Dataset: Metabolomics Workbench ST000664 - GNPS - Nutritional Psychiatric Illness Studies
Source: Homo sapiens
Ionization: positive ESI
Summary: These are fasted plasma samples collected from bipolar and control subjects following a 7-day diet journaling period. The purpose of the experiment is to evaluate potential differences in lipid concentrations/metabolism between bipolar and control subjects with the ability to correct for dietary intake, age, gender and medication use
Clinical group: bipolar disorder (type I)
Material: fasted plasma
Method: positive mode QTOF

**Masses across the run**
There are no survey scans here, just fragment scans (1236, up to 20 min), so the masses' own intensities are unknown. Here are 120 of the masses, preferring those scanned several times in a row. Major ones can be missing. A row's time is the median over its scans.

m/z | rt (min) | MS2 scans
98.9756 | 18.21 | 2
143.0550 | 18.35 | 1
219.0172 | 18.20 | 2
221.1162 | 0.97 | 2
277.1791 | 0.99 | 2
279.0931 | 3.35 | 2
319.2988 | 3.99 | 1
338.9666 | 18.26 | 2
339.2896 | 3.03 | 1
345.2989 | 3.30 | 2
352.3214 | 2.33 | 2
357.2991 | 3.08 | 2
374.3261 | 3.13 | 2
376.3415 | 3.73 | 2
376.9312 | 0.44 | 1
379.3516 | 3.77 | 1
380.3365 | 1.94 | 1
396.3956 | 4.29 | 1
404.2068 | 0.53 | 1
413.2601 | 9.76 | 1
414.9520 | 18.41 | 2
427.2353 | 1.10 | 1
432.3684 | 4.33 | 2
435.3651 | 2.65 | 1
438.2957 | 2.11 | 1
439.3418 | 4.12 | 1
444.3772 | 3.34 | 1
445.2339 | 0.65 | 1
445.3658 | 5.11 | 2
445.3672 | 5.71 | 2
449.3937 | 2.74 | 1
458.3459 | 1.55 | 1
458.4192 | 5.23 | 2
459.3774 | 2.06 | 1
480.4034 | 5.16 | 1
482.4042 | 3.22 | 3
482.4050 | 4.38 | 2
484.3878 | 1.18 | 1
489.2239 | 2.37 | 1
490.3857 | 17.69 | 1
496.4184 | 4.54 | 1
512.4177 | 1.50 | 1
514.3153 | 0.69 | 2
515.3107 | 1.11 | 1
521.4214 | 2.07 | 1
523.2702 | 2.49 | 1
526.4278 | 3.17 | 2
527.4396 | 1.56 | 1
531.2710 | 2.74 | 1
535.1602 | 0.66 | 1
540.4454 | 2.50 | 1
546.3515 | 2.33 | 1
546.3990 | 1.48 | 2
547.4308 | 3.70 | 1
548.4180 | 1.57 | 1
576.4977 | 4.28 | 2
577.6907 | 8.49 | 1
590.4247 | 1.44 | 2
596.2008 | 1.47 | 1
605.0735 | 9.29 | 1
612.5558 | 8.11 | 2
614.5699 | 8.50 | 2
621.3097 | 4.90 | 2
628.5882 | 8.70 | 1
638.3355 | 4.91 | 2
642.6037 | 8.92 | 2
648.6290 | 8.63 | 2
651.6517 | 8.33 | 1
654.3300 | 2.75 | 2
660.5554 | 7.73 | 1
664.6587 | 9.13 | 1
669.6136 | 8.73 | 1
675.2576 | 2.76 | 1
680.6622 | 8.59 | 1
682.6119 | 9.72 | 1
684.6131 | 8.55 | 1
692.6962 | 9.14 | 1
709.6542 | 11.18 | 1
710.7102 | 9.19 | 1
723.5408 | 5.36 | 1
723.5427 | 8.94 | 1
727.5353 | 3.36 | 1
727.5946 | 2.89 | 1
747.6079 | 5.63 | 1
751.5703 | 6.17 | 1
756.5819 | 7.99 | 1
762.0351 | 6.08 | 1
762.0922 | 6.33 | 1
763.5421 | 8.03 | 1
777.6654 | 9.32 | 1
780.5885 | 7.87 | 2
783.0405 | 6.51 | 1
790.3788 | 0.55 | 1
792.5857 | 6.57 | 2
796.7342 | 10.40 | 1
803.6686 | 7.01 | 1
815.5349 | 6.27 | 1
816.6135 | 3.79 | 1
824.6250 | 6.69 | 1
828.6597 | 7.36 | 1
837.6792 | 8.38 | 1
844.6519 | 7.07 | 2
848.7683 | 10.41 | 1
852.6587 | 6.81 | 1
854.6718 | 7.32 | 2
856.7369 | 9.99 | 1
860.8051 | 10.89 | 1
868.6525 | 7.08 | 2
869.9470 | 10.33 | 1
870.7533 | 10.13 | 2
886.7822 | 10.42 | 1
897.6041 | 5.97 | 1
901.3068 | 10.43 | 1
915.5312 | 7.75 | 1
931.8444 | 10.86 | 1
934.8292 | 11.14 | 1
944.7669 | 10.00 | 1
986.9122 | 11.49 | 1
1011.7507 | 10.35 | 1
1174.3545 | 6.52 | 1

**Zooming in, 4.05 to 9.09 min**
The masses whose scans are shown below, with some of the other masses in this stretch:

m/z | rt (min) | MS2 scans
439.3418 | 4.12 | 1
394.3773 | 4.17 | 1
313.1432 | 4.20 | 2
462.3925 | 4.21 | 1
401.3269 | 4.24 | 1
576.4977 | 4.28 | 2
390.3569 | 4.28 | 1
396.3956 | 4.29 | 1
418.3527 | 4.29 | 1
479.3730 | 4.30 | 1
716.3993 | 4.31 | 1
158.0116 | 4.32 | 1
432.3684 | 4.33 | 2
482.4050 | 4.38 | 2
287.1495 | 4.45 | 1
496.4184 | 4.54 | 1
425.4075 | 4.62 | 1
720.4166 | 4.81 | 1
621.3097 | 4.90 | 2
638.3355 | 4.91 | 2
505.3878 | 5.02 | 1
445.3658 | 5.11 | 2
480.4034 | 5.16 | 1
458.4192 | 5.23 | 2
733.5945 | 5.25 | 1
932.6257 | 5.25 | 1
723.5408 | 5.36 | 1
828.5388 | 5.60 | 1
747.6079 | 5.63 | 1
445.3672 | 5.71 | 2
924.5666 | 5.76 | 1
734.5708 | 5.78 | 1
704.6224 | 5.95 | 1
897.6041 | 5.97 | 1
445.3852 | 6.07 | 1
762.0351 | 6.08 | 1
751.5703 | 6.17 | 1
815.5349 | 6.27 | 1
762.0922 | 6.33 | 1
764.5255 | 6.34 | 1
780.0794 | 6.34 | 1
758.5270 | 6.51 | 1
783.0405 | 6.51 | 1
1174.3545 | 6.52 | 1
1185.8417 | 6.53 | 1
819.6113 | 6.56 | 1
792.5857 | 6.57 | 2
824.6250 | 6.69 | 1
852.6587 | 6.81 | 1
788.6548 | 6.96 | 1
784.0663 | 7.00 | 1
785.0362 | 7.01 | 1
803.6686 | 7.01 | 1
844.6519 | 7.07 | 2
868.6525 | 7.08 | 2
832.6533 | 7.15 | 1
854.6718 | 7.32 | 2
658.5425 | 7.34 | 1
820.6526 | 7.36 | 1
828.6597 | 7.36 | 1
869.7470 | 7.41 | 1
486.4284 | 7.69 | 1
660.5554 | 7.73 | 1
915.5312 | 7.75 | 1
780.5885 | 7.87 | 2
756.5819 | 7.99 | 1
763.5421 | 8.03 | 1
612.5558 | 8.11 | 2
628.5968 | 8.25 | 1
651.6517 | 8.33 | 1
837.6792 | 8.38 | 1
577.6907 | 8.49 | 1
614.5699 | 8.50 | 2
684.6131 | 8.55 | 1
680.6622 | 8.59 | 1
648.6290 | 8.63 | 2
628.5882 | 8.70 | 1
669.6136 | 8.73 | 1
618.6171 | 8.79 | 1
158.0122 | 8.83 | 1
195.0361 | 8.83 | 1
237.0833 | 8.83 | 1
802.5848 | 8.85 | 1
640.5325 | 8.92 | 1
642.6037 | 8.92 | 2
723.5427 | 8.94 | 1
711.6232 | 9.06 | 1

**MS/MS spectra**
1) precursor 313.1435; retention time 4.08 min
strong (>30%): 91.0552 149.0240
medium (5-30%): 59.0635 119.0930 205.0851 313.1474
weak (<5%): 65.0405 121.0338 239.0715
Likely Benzyl butyl phthalate, CCCCOC(=O)c1ccccc1C(=O)OCc1ccccc1 or a close isomer (C19H20O4, [M+H]+). Class: Benzene and substituted derivatives.
Chance of each structure for C19H20O4 [M+H]+:
  Benzyl butyl phthalate, CCCCOC(=O)c1ccccc1C(=O)OCc1ccccc1 (46%)
  something else (54%)
Fragment ions:
  313.1474 precursor
  239.0715 C15H11O3+ loss of C4H10O
  205.0851 C12H13O3+ loss of C7H8O
  149.0240 C8H5O3+ loss of C11H16O
  91.0552 C7H7+

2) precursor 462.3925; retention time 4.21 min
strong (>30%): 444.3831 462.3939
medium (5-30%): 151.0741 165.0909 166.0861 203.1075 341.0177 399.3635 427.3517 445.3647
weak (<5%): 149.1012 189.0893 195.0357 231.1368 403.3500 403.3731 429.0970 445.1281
Tentative composition C29H52NO3+. A better scan would help confirm this.
Fragment ions:
  462.3939 precursor
  444.3831 C29H50NO2+ loss of H2O
  399.3635 C28H47O+ loss of CH5NO2
  203.1075 C13H15O2+
  166.0861 C9H12NO2+
  165.0909 C10H13O2+

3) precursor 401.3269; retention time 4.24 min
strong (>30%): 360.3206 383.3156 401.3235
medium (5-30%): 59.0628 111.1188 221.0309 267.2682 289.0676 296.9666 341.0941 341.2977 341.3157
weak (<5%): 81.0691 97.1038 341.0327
The ion is C23H45O5+. A better scan would help confirm this.

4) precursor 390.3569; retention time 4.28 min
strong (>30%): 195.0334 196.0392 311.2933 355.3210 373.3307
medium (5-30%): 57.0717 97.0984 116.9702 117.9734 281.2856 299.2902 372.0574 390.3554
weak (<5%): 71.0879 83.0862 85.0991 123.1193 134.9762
C22H48NO4+; most likely C22H44O4 as [M+NH4]+. No structure assigned. Class: Glycerolipids.
Fragment ions:
  390.3554 precursor
  373.3307 C22H45O4+ loss of NH3
  355.3210 C22H43O3+ loss of H2O + NH3
  311.2933 C20H39O2+
  281.2856 C19H37O+
  83.0862 C6H11+

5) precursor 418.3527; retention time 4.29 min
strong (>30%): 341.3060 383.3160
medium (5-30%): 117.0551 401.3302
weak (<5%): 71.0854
C23H48NO5+; most likely C23H44O5 as [M+NH4]+. No structure assigned. Class: Glycerolipids.
Fragment ions:
  383.3160 C23H43O4+ loss of H2O + NH3
  341.3060 C21H41O3+ loss of C2H7NO2
  117.0551 C5H9O3+

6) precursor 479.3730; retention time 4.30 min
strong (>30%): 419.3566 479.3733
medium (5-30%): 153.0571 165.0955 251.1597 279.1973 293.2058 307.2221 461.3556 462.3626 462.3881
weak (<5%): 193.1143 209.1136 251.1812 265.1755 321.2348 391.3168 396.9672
Tentative composition C29H51O5+. A better scan would help confirm this.

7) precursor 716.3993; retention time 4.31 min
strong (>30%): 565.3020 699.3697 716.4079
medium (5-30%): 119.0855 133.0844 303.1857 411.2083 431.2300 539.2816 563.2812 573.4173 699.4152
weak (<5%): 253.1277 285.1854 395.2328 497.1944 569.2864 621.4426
By mass alone: 119.0855 C9H11+. Tentative formulas, best first: C43H56ClFN3O3+ 0.09.

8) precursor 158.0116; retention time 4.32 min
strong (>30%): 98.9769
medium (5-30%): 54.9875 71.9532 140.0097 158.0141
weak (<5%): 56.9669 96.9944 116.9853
Likely inorganic or metal-containing ion.

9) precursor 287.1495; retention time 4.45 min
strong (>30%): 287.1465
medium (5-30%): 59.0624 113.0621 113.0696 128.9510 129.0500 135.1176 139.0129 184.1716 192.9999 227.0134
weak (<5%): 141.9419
By mass alone: 135.1176 C10H15+.

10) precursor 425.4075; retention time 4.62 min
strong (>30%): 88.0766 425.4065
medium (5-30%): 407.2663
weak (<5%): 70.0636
By mass alone: 88.0766 C4H10NO+. Tentative formulas, best first: C26H53N2O2+ 0.33.

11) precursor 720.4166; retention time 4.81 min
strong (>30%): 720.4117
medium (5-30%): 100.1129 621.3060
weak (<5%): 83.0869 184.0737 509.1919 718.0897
By mass alone: 100.1129 C6H14N+, 83.0869 C6H11+.

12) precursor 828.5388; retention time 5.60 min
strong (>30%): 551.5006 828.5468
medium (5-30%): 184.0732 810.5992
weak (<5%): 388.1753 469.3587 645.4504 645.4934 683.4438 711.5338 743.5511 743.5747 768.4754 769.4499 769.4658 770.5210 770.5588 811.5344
Tentative composition C44H79NO11P+.
Chance of each structure for C44H78NO11P [M+H]+:
  CCCCCC=CCC1C(=CC2OC2CCCC(=O)OC(COC(=O)CCCCCCCCCCCCCCC)COP(=O)([O-])OCC[N+](C)(C)C)C(=O)CC1O (39%)
  something else (61%)
Fragment ions:
  828.5468 precursor
  811.5344 C44H78NO10P+•
  769.4658 C41H70O11P+ loss of C3H9N
  683.4438 C41H64O6P+
  551.5006 C35H67O4+
  184.0732 C5H15NO4P+

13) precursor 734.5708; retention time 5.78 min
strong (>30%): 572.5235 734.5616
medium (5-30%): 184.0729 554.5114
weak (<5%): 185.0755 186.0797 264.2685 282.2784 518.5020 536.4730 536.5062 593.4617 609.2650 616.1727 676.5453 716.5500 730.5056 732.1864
Neutral losses: C6H10O5 to 572.5235, C6H12O6 to 554.5114.

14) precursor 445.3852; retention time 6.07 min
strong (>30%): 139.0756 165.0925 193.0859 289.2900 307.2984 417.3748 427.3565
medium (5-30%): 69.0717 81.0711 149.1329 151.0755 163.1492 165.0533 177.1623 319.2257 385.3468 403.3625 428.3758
By mass alone: 165.0925 C10H13O2+, 163.1492 C12H19+, 149.1329 C11H17+, 81.0711 C6H9+.

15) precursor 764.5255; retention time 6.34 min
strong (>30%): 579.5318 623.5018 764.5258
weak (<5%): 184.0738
Level 3: PE 38:6 | C43H74NO8P | [M+H]+.

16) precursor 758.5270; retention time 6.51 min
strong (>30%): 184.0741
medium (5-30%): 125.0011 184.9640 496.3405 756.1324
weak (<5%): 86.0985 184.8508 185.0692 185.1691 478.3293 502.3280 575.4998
Tentative composition C39H78NNaO9P+. This ion alone may not settle the call.
Fragment ions:
  496.3405 C24H51NO7P+

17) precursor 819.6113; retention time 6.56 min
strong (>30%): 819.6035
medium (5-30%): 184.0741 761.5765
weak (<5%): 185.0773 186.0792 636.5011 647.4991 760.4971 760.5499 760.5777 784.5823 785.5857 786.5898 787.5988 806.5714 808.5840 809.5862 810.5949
A weak lead: PC O-40:7, C48H84NO7P, [M+H]+. The selected precursor is its M+1 isotope peak.

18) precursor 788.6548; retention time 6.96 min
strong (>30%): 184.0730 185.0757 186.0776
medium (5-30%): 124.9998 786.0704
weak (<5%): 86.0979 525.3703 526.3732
Lipid: PC O-37:1 (C45H90NO7P, [M+H]+). Only the total of carbons and double bonds is known.
Fragment ions:
  184.0730 C5H15NO4P+
  124.9998 C2H6O4P+

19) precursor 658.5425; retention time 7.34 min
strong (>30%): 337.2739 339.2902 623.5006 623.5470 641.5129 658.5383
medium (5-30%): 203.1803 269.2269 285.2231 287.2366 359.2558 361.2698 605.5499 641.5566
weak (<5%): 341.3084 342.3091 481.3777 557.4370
Fragments are those of a diacylglycerol. Mass fits DG 38:6, C41H68O5, as [M+NH4]+. Only the total of carbons and double bonds is known.
Fragment ions:
  658.5383 precursor
  641.5129 C41H69O5+ loss of NH3
  623.5006 C41H67O4+ loss of H2O + NH3
  339.2902 C21H39O3+
  337.2739 C21H37O3+
  287.2366 C20H31O+
  285.2231 C20H29O+
  269.2269 C20H29+
  203.1803 C15H23+

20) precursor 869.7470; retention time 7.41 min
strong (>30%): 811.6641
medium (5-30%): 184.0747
A weak lead: SM 46:2;O2, C51H101N2O6P, [M+H]+.
Fragment ions:
  811.6641 C47H92N2O6P+ loss of C4H10

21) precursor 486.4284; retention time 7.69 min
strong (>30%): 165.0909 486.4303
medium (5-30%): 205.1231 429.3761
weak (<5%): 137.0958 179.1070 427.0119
The ion is C32H56NO2+.
Fragment ions:
  486.4303 precursor
  429.3761 C29H49O2+ loss of C3H7N
  205.1231 C13H17O2+
  165.0909 C10H13O2+

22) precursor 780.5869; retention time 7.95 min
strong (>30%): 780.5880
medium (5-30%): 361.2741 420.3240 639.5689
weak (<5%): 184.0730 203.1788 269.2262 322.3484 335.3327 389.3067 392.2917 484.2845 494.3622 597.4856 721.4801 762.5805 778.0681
C45H83NO7P+; most likely C45H82NO7P as [M+H]+. No structure assigned. Class: Glycerophospholipids.
Fragment ions:
  780.5880 precursor
  762.5805 C45H81NO6P+ loss of H2O
  639.5689 C43H75O3+ loss of C2H8NO4P
  494.3622 C25H53NO6P+
  484.2845 C25H43NO6P+
  389.3067 C25H41O3+
  361.2741 C23H37O3+
  335.3327 C23H43O+
  322.3484 C22H44N+
  203.1788 C15H23+

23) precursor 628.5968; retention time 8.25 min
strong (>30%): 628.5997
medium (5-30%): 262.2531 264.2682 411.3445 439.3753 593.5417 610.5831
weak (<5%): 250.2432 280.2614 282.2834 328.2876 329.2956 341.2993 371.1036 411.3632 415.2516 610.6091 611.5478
Tentative composition C42H78NO2+. A better scan would help confirm this.

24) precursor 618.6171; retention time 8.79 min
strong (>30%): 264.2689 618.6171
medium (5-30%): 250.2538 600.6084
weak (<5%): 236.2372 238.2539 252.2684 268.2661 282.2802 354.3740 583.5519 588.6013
Level 3: Cer 41:1;O2 | C41H81NO3 | [M+H-H2O]+.
Fragment ions:
  618.6171 precursor
  600.6084 C41H78NO+ loss of H2O
  282.2802 C18H36NO+
  264.2689 C18H34N+
  252.2684 C17H34N+
  250.2538 C17H32N+

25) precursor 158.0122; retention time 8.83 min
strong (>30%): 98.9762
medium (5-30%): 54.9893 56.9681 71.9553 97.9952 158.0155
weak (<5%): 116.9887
Likely inorganic or metal-containing ion.

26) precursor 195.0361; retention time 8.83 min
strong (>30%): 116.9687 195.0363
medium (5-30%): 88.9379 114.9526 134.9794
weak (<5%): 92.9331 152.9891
Likely inorganic or metal-containing ion.

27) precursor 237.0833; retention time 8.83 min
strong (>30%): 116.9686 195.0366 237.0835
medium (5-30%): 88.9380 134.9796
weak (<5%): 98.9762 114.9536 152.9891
Likely inorganic or metal-containing ion.

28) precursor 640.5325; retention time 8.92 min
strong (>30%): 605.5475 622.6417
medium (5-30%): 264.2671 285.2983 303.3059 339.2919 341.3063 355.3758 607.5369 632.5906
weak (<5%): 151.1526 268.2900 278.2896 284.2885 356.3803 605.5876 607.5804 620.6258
Likely inorganic or metal-containing ion. A better scan would help confirm this.

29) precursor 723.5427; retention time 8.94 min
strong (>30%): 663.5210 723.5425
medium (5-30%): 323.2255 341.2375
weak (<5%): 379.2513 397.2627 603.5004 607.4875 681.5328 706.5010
Neutral losses: C2H4O2 to 663.5210. Tentative formulas, best first: C41H76N2O6P+ 0.21.

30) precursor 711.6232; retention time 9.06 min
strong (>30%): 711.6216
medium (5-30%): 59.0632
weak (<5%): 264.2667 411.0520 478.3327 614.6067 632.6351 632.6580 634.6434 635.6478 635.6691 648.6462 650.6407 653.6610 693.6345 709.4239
Tentative composition C42H83N2O6+. This ion alone may not settle the call.

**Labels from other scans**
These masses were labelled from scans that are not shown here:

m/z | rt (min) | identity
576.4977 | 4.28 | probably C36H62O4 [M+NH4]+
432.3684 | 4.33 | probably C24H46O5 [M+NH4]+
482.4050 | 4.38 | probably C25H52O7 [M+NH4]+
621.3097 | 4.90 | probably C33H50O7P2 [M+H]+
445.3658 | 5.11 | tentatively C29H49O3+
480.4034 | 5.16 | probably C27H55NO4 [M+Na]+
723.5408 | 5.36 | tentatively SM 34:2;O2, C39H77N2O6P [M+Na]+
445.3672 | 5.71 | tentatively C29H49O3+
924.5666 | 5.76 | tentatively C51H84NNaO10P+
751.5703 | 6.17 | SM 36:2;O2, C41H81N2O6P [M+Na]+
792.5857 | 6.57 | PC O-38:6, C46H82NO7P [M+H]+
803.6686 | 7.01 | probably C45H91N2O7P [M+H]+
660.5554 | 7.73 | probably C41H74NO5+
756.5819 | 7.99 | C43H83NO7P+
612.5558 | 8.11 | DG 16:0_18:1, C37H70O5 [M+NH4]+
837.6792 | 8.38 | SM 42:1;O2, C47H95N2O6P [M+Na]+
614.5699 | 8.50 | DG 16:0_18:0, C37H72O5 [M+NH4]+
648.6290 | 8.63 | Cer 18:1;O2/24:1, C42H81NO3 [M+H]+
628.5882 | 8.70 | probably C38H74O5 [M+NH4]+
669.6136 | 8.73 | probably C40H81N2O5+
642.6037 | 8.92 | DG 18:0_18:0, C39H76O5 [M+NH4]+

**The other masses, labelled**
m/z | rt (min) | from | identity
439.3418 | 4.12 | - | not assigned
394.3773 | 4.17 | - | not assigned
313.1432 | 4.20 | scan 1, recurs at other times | likely Benzyl butyl phthalate or an isomer, C19H20O4 [M+H]+, usually a lab contaminant (perhaps background, or a peak's tail)
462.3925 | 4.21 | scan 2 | tentatively C29H52NO3+
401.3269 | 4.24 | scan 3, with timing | probably [M+H]+ of the molecule that gives 418.3527 (C23H44O5)
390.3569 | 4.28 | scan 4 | probably C22H44O4 [M+NH4]+
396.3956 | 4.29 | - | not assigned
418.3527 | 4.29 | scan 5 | probably C23H44O5 [M+NH4]+
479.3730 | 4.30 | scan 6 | tentatively C29H51O5+
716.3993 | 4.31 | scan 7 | not assigned
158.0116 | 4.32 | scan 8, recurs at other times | probably an inorganic or metal-containing ion (perhaps background, or a peak's tail)
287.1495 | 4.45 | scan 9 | not assigned
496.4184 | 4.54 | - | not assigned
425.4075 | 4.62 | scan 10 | not assigned
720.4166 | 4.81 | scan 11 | not assigned
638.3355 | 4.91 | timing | probably [M+NH4]+ of the molecule that gives 621.3097 (C33H50O7P2)
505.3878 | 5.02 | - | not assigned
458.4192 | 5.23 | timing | probably [M+H]+ of the molecule that gives 480.4034 (C27H55NO4)
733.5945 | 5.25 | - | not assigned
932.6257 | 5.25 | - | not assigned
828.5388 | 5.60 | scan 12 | tentatively C44H79NO11P+
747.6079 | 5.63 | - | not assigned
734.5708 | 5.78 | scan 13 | not assigned
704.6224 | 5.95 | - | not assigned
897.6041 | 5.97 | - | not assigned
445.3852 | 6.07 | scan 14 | not assigned
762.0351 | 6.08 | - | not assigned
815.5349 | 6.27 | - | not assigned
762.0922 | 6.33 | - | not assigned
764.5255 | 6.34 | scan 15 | PE 38:6, C43H74NO8P [M+H]+
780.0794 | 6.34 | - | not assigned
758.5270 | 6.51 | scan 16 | tentatively C39H78NNaO9P+
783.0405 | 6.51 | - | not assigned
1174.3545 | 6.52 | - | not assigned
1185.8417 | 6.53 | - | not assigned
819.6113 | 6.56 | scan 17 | perhaps an isotope peak of C48H85NO7P+
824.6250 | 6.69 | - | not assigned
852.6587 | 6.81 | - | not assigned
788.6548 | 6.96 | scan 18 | PC O-37:1, C45H90NO7P [M+H]+
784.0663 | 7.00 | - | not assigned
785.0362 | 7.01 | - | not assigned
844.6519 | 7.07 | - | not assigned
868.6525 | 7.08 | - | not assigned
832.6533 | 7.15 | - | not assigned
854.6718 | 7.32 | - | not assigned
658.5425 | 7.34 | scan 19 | DG 38:6, C41H68O5 [M+NH4]+
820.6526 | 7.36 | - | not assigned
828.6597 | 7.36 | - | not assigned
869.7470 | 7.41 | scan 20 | tentatively SM 46:2;O2, C51H101N2O6P [M+H]+
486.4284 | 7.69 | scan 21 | C32H56NO2+
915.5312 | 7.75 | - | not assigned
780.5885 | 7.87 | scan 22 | probably C45H82NO7P [M+H]+
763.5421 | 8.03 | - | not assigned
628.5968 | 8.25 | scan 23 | tentatively C42H78NO2+
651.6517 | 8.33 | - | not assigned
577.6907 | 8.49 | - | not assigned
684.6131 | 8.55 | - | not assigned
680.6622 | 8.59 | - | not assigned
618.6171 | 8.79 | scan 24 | Cer 41:1;O2, C41H81NO3 [M+H-H2O]+
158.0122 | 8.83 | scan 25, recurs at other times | probably an inorganic or metal-containing ion (perhaps background, or a peak's tail)
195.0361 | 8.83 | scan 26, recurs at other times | probably an inorganic or metal-containing ion (perhaps background, or a peak's tail)
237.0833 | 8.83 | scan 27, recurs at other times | probably an inorganic or metal-containing ion (perhaps background, or a peak's tail)
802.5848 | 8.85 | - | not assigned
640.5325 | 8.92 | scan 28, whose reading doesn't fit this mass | not assigned
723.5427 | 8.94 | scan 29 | not assigned
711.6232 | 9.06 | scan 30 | tentatively C42H83N2O6+

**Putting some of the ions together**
- At 4.29 min, 2 masses probably come from one molecule, C23H44O5: 418.3527 [M+NH4]+ and 401.3269 [M+H]+.
- At 4.90 min, 2 masses probably come from one molecule, C33H50O7P2: 621.3097 [M+H]+ and 638.3355 [M+NH4]+.
- At 5.16 min, 2 masses probably come from one molecule, C27H55NO4: 480.4034 [M+Na]+ and 458.4192 [M+H]+.